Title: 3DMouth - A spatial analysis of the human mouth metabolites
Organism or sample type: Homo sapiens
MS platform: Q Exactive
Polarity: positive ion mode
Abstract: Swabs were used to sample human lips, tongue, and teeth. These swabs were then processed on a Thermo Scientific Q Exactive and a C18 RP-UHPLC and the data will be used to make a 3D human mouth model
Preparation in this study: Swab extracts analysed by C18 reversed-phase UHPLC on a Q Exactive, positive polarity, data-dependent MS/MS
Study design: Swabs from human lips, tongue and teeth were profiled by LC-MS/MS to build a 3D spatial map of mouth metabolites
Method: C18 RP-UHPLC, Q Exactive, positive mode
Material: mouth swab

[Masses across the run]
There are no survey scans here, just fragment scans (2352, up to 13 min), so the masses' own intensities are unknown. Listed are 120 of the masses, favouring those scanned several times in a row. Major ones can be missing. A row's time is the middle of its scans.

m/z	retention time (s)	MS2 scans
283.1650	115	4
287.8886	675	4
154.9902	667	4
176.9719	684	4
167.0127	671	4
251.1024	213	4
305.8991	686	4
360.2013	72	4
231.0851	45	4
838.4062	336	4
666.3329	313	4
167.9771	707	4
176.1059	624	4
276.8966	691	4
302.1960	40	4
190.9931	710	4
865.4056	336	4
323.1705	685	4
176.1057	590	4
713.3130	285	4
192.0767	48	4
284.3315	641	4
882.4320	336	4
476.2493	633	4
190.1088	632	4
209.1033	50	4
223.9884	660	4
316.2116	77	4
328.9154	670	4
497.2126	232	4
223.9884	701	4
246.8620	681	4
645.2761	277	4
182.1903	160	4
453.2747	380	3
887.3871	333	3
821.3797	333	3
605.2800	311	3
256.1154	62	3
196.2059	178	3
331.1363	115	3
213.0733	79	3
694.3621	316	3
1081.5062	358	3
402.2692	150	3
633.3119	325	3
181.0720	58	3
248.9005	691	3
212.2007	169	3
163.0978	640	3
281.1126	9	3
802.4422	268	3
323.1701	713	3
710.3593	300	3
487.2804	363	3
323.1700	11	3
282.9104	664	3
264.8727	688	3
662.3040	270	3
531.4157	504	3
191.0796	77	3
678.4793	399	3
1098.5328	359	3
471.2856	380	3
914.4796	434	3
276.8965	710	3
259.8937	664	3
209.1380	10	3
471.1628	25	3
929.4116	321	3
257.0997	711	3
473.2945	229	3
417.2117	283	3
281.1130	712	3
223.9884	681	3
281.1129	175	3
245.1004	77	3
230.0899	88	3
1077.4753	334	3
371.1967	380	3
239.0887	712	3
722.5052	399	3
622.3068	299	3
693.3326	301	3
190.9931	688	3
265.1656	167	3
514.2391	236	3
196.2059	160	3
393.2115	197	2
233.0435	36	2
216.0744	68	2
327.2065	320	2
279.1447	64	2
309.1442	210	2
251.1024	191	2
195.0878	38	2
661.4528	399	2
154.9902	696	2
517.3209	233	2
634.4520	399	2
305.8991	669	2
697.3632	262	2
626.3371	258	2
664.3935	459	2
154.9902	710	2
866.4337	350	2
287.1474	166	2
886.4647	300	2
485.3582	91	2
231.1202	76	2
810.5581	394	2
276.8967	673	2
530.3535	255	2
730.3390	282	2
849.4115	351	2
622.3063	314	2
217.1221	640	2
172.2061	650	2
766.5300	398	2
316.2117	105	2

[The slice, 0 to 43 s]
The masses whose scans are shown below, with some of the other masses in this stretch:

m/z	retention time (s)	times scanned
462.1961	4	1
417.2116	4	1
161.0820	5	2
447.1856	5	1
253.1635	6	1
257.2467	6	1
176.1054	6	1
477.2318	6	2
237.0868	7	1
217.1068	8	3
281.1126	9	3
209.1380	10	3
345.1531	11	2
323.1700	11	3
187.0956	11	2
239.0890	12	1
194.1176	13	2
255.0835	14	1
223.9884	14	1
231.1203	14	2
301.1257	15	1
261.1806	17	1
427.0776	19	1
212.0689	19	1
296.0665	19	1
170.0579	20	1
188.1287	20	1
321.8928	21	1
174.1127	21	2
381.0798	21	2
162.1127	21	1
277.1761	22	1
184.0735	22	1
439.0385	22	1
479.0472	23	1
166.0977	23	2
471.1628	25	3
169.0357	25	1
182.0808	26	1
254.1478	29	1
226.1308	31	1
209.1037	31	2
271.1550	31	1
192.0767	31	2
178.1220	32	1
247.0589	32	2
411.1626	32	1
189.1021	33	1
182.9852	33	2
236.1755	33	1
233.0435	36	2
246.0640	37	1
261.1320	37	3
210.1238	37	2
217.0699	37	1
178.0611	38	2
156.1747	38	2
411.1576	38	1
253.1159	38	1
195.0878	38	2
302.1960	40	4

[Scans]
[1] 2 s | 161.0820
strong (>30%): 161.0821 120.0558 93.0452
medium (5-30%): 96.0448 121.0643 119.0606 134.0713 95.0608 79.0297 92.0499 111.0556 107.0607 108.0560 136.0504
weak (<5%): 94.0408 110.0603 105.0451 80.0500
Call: Composition C8H9N4+; not identified further.
Peak formulas, by exact mass: 79.0297 C4H3N2+ | 92.0499 C6H6N+ | 93.0452 C5H5N2+ | 95.0608 C5H7N2+ | 107.0607 C6H7N2+ | 108.0560 C5H6N3+ | 119.0606 C7H7N2+ | 120.0558 C6H6N3+ | 134.0713 C7H8N3+ | 161.0821 C8H9N4+ precursor

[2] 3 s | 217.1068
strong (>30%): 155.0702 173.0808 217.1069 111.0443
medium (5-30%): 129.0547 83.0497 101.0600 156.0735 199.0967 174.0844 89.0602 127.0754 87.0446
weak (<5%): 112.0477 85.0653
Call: Composition C10H17O5+; not identified further. Possibly formed in the source.
Peak formulas, by exact mass: 83.0497 C5H7O+ | 85.0653 C5H9O+ | 87.0446 C4H7O2+ | 89.0602 C4H9O2+ | 101.0600 C5H9O2+ | 111.0443 C6H7O2+ | 127.0754 C7H11O2+ | 129.0547 C6H9O3+ | 173.0808 C8H13O4+ | 199.0967 C10H15O4+ | 217.1069 C10H17O5+ precursor

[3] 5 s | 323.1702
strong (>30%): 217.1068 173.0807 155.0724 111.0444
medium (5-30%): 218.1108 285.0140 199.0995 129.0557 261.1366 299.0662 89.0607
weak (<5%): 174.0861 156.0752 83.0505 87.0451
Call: Composition C14H27O8+; not identified further. Class: Fatty Acyls.
Peak formulas, by exact mass: 89.0607 C4H9O2+ | 111.0444 C6H7O2+ | 129.0557 C6H9O3+ | 173.0807 C8H13O4+ | 217.1068 C10H17O5+ | 261.1366 C12H21O6+

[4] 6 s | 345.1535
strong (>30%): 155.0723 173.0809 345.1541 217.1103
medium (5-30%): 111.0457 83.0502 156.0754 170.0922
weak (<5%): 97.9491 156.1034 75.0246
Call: Composition C16H25O8+; not identified further.
Peak formulas, by exact mass: 83.0502 C5H7O+ | 111.0457 C6H7O2+ | 173.0809 C8H13O4+ | 345.1541 C16H25O8+ precursor

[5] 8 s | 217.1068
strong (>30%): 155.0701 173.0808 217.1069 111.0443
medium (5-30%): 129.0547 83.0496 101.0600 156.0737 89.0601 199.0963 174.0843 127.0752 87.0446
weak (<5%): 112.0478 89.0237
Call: Composition C10H17O5+; not identified further. Possibly formed in the source.
Peak formulas, by exact mass: 83.0496 C5H7O+ | 87.0446 C4H7O2+ | 89.0601 C4H9O2+ | 101.0600 C5H9O2+ | 111.0443 C6H7O2+ | 127.0752 C7H11O2+ | 129.0547 C6H9O3+ | 173.0808 C8H13O4+ | 199.0963 C10H15O4+ | 217.1069 C10H17O5+ precursor

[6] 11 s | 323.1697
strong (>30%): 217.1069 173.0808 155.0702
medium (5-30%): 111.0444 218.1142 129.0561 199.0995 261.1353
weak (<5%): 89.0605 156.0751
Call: Composition C14H27O8+; not identified further.
Peak formulas, by exact mass: 89.0605 C4H9O2+ | 111.0444 C6H7O2+ | 129.0561 C6H9O3+ | 173.0808 C8H13O4+ | 217.1069 C10H17O5+ | 261.1353 C12H21O6+

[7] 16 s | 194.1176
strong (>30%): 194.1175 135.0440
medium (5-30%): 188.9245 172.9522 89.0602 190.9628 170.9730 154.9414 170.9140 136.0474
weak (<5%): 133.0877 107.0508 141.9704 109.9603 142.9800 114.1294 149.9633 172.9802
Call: Composition C11H16NO2+; not identified further.
Peak formulas, by exact mass: 107.0508 C7H7O+ | 135.0440 C8H7O2+ | 194.1175 C11H16NO2+ precursor

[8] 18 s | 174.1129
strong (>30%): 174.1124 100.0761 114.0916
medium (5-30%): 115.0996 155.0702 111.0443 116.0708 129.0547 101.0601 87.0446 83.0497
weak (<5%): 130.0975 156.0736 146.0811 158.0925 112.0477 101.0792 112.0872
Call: Composition C8H16NO3+; not identified further.
Peak formulas, by exact mass: 83.0497 C5H7O+ | 87.0446 C4H7O2+ | 100.0761 C5H10NO+ | 101.0601 C5H9O2+ | 111.0443 C6H7O2+ | 114.0916 C6H12NO+ | 116.0708 C5H10NO2+ | 129.0547 C6H9O3+ | 146.0811 C6H12NO3+ | 174.1124 C8H16NO3+ precursor
Ranked candidates for C8H15NO3 [M+H]+: CC(=O)CC(C)NC(C)C(=O)O, p=12% | not listed, p=88%

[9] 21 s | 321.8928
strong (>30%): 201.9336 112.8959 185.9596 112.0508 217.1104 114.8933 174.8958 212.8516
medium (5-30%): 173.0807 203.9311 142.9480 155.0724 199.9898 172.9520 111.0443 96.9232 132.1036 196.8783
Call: Likely inorganic or metal-containing ion.

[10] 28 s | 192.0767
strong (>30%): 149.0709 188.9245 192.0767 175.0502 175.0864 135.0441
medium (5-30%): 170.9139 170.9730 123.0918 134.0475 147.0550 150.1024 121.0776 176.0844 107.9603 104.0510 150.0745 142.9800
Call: Ion C9H10N3O2+, likely [M+H]+ of C9H9N3O2; structure open.
Peak formulas, by exact mass: 104.0510 C7H6N+ | 121.0776 C7H9N2+ | 135.0441 C8H7O2+ | 147.0550 C8H7N2O+ | 149.0709 C8H9N2O+ | 175.0502 C9H7N2O2+ | 192.0767 C9H10N3O2+ precursor

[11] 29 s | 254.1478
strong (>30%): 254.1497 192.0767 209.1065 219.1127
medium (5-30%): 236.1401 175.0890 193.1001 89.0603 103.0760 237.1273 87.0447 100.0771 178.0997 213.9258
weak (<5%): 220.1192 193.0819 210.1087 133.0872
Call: Precursor loses H2O + NH3 to 219.1127. Tentative formulas, best first: C12H20N3O3+ 0.62. The first would be C12H19N3O3 as [M+H]+. If C12H20N3O3+: fragments: 236.1401 C12H18N3O2+, 219.1127 C12H15N2O2+, 192.0767 C9H10N3O2+, 175.0890 C10H11N2O+, 103.0760 C5H11O2+, 100.0771 C5H10NO+, 87.0447 C4H7O2+. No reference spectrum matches.

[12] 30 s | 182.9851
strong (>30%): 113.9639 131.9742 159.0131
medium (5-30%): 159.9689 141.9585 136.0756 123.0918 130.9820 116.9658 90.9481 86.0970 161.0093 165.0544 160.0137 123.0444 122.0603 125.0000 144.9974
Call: Likely inorganic or metal-containing ion.

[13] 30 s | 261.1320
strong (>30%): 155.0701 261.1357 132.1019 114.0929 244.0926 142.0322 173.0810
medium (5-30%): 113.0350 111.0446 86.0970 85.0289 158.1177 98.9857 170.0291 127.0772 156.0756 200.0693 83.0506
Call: Small ions: 86.0970 C5H12N+, 85.0289 C4H5O2+. Often a marker: 86.0970 (leucine or isoleucine immonium); isomers are possible. Formula: undetermined. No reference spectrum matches.

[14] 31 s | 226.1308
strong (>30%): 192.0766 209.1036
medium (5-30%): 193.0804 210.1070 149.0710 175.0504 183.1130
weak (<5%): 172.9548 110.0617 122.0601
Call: Best ion formula, uncertain: C9H16N5O2+. Some main peaks are unassigned, so the spectrum may be mixed.

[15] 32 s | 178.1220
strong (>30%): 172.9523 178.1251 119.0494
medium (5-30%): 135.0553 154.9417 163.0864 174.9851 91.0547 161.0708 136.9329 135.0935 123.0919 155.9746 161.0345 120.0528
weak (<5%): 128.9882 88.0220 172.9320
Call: Best ion formula, uncertain: C11H16NO+. Some main peaks are unassigned, so the spectrum may be mixed.

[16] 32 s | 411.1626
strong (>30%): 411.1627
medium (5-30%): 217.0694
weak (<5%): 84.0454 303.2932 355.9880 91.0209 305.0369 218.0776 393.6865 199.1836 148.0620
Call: Tentatively 1,4,7,14,17-pentaoxacyclotricosane-8,13,18,23-tetrone, O=C1CCCCC(=O)OCCOC(=O)CCCCC(=O)OCCOCCO1 (C18H28O9, [M+Na]+). Another ion of the same compound would help confirm this.

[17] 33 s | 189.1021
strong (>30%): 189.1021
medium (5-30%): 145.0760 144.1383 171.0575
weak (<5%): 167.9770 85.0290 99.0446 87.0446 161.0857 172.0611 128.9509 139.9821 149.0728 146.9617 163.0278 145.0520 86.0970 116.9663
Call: Ion C11H13N2O+, likely [M+H]+ of C11H12N2O; structure open.

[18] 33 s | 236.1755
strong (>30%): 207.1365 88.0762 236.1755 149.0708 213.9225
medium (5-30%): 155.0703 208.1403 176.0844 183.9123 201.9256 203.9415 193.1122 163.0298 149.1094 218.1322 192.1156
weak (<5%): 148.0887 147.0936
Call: Small ions: 88.0762 C4H10NO+. Tentative formulas, best first: C13H22N3O+ 0.19. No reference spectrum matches.

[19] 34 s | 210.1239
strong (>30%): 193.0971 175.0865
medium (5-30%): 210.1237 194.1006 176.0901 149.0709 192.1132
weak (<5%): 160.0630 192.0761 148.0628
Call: Ion C10H16N3O2+, likely [M+H]+ of C10H15N3O2; structure open. Class: Benzene and substituted derivatives.
Peak formulas, by exact mass: 149.0709 C8H9N2O+ | 175.0865 C10H11N2O+ | 192.1132 C10H14N3O+ | 193.0971 C10H13N2O2+ | 210.1237 C10H16N3O2+ precursor

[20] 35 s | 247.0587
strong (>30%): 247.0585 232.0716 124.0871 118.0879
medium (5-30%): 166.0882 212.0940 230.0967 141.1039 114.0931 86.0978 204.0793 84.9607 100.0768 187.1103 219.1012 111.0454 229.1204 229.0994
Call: Small ions: 118.0879 C5H12NO2+, 114.0931 C6H12NO+, 86.0978 C5H12N+. Often a marker: 86.0978 (leucine or isoleucine immonium); isomers are possible. Formula: undetermined. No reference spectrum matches.

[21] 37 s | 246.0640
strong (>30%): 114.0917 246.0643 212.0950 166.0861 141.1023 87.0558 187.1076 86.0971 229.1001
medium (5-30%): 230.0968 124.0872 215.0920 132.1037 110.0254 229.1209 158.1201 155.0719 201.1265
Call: Small ions: 87.0558 C3H7N2O+, 86.0971 C5H12N+. Often a marker: 86.0971 (leucine or isoleucine immonium); isomers are possible. Formula: undetermined. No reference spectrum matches.

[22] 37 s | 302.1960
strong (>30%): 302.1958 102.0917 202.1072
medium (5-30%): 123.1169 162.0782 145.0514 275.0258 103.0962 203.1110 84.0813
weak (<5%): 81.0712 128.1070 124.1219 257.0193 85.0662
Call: Tentatively CC1(C)CC(O)CC(C)(C)N1CCOC(=O)CCC(=O)O (C15H27NO5, [M+H]+).
Peak formulas, by exact mass: 81.0712 C6H9+ | 84.0813 C5H10N+ | 85.0662 C5H9O+ | 102.0917 C5H12NO+ | 123.1169 C9H15+ | 128.1070 C7H14NO+ | 145.0514 C6H9O4+ | 162.0782 C6H12NO4+ | 202.1072 C9H16NO4+ | 302.1958 C15H28NO5+ precursor
Ranked candidates for C15H27NO5 [M+H]+: CC1(C)CC(O)CC(C)(C)N1CCOC(=O)CCC(=O)O, p=52% | not listed, p=48%

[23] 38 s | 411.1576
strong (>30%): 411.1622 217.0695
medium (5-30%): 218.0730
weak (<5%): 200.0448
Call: Tentative formulas, best first: C20H28O7P+ 0.24. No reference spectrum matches.

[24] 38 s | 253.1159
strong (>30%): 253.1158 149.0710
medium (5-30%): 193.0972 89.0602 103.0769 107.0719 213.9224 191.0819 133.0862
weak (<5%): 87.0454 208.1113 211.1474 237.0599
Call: Precursor loses C2H4O2 to 193.0972. Small ions: 89.0602 C4H9O2+, 87.0454 C4H7O2+. Often a marker: 89.0602 (polyethylene glycol unit); isomers are possible. Tentative formulas, best first: C12H17N2O4+ 0.13. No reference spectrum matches.

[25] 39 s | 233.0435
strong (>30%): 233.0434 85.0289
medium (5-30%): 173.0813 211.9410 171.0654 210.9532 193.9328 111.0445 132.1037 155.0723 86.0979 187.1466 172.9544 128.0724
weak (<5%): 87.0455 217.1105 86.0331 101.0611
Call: Best ion formula, uncertain: C8H10KN4O2+. Another ion of the same compound would help confirm this.

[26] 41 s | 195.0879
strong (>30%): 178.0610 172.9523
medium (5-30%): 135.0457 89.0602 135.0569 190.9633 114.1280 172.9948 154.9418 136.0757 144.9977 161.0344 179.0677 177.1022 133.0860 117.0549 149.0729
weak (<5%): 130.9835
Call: Composition C8H11N4O2+; not identified further.
Peak formulas, by exact mass: 135.0569 C7H7N2O+ | 178.0610 C8H8N3O2+

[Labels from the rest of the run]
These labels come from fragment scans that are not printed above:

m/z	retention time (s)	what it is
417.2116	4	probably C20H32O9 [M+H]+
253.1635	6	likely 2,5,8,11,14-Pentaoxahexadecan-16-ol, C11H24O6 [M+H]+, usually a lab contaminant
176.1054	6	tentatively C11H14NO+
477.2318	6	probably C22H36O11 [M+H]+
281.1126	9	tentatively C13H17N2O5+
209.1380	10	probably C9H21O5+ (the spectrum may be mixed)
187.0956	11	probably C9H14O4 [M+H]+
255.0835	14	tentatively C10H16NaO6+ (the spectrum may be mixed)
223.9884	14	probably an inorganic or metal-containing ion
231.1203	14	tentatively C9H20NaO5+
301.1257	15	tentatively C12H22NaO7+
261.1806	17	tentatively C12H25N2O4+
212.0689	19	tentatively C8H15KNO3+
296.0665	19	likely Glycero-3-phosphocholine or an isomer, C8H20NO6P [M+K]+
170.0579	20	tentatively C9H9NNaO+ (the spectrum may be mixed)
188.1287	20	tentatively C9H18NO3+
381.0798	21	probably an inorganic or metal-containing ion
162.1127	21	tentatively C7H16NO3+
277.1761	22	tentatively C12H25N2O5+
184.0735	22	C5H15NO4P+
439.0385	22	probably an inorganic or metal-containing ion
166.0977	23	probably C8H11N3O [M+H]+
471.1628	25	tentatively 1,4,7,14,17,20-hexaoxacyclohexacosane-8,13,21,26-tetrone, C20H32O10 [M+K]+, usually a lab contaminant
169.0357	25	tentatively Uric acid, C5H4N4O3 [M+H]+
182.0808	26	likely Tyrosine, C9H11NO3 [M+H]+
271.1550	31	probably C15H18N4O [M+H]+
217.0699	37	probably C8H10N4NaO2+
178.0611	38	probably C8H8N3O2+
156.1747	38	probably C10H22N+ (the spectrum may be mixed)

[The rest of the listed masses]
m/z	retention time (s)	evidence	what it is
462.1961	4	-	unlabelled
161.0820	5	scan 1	C8H9N4+
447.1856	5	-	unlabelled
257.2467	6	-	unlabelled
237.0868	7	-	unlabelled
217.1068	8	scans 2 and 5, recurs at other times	C10H17O5+ (perhaps background, or a peak's tail)
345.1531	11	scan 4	C16H25O8+
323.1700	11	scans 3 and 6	C14H27O8+
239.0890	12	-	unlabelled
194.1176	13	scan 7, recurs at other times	C11H16NO2+ (perhaps background, or a peak's tail)
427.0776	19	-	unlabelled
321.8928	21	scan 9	probably an inorganic or metal-containing ion
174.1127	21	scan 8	C8H16NO3+
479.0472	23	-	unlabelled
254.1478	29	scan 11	unlabelled
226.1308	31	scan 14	tentatively C9H16N5O2+ (the spectrum may be mixed)
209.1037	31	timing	probably [M+NH4]+ of the molecule that gives 192.0767 (C9H9N3O2)
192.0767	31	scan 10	probably C9H9N3O2 [M+H]+
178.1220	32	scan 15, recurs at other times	tentatively C11H16NO+ (the spectrum may be mixed) (perhaps background, or a peak's tail)
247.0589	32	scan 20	unlabelled
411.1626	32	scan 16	tentatively 1,4,7,14,17-pentaoxacyclotricosane-8,13,18,23-tetrone, C18H28O9 [M+Na]+, usually a lab contaminant
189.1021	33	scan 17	probably C11H12N2O [M+H]+
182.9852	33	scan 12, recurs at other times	probably an inorganic or metal-containing ion (perhaps background, or a peak's tail)
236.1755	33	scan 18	unlabelled
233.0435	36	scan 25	tentatively C8H10KN4O2+
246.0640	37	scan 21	unlabelled
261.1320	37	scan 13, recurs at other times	unlabelled (perhaps background, or a peak's tail)
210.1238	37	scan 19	probably C10H15N3O2 [M+H]+
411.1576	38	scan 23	unlabelled
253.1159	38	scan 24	unlabelled
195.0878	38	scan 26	C8H11N4O2+
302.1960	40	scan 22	tentatively CC1(C)CC(O)CC(C)(C)N1CCOC(=O)CCC(=O)O, C15H27NO5 [M+H]+, usually a lab contaminant

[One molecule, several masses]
- At 31 s, 2 masses probably come from one molecule, C9H9N3O2: 192.0767 [M+H]+ and 209.1037 [M+NH4]+.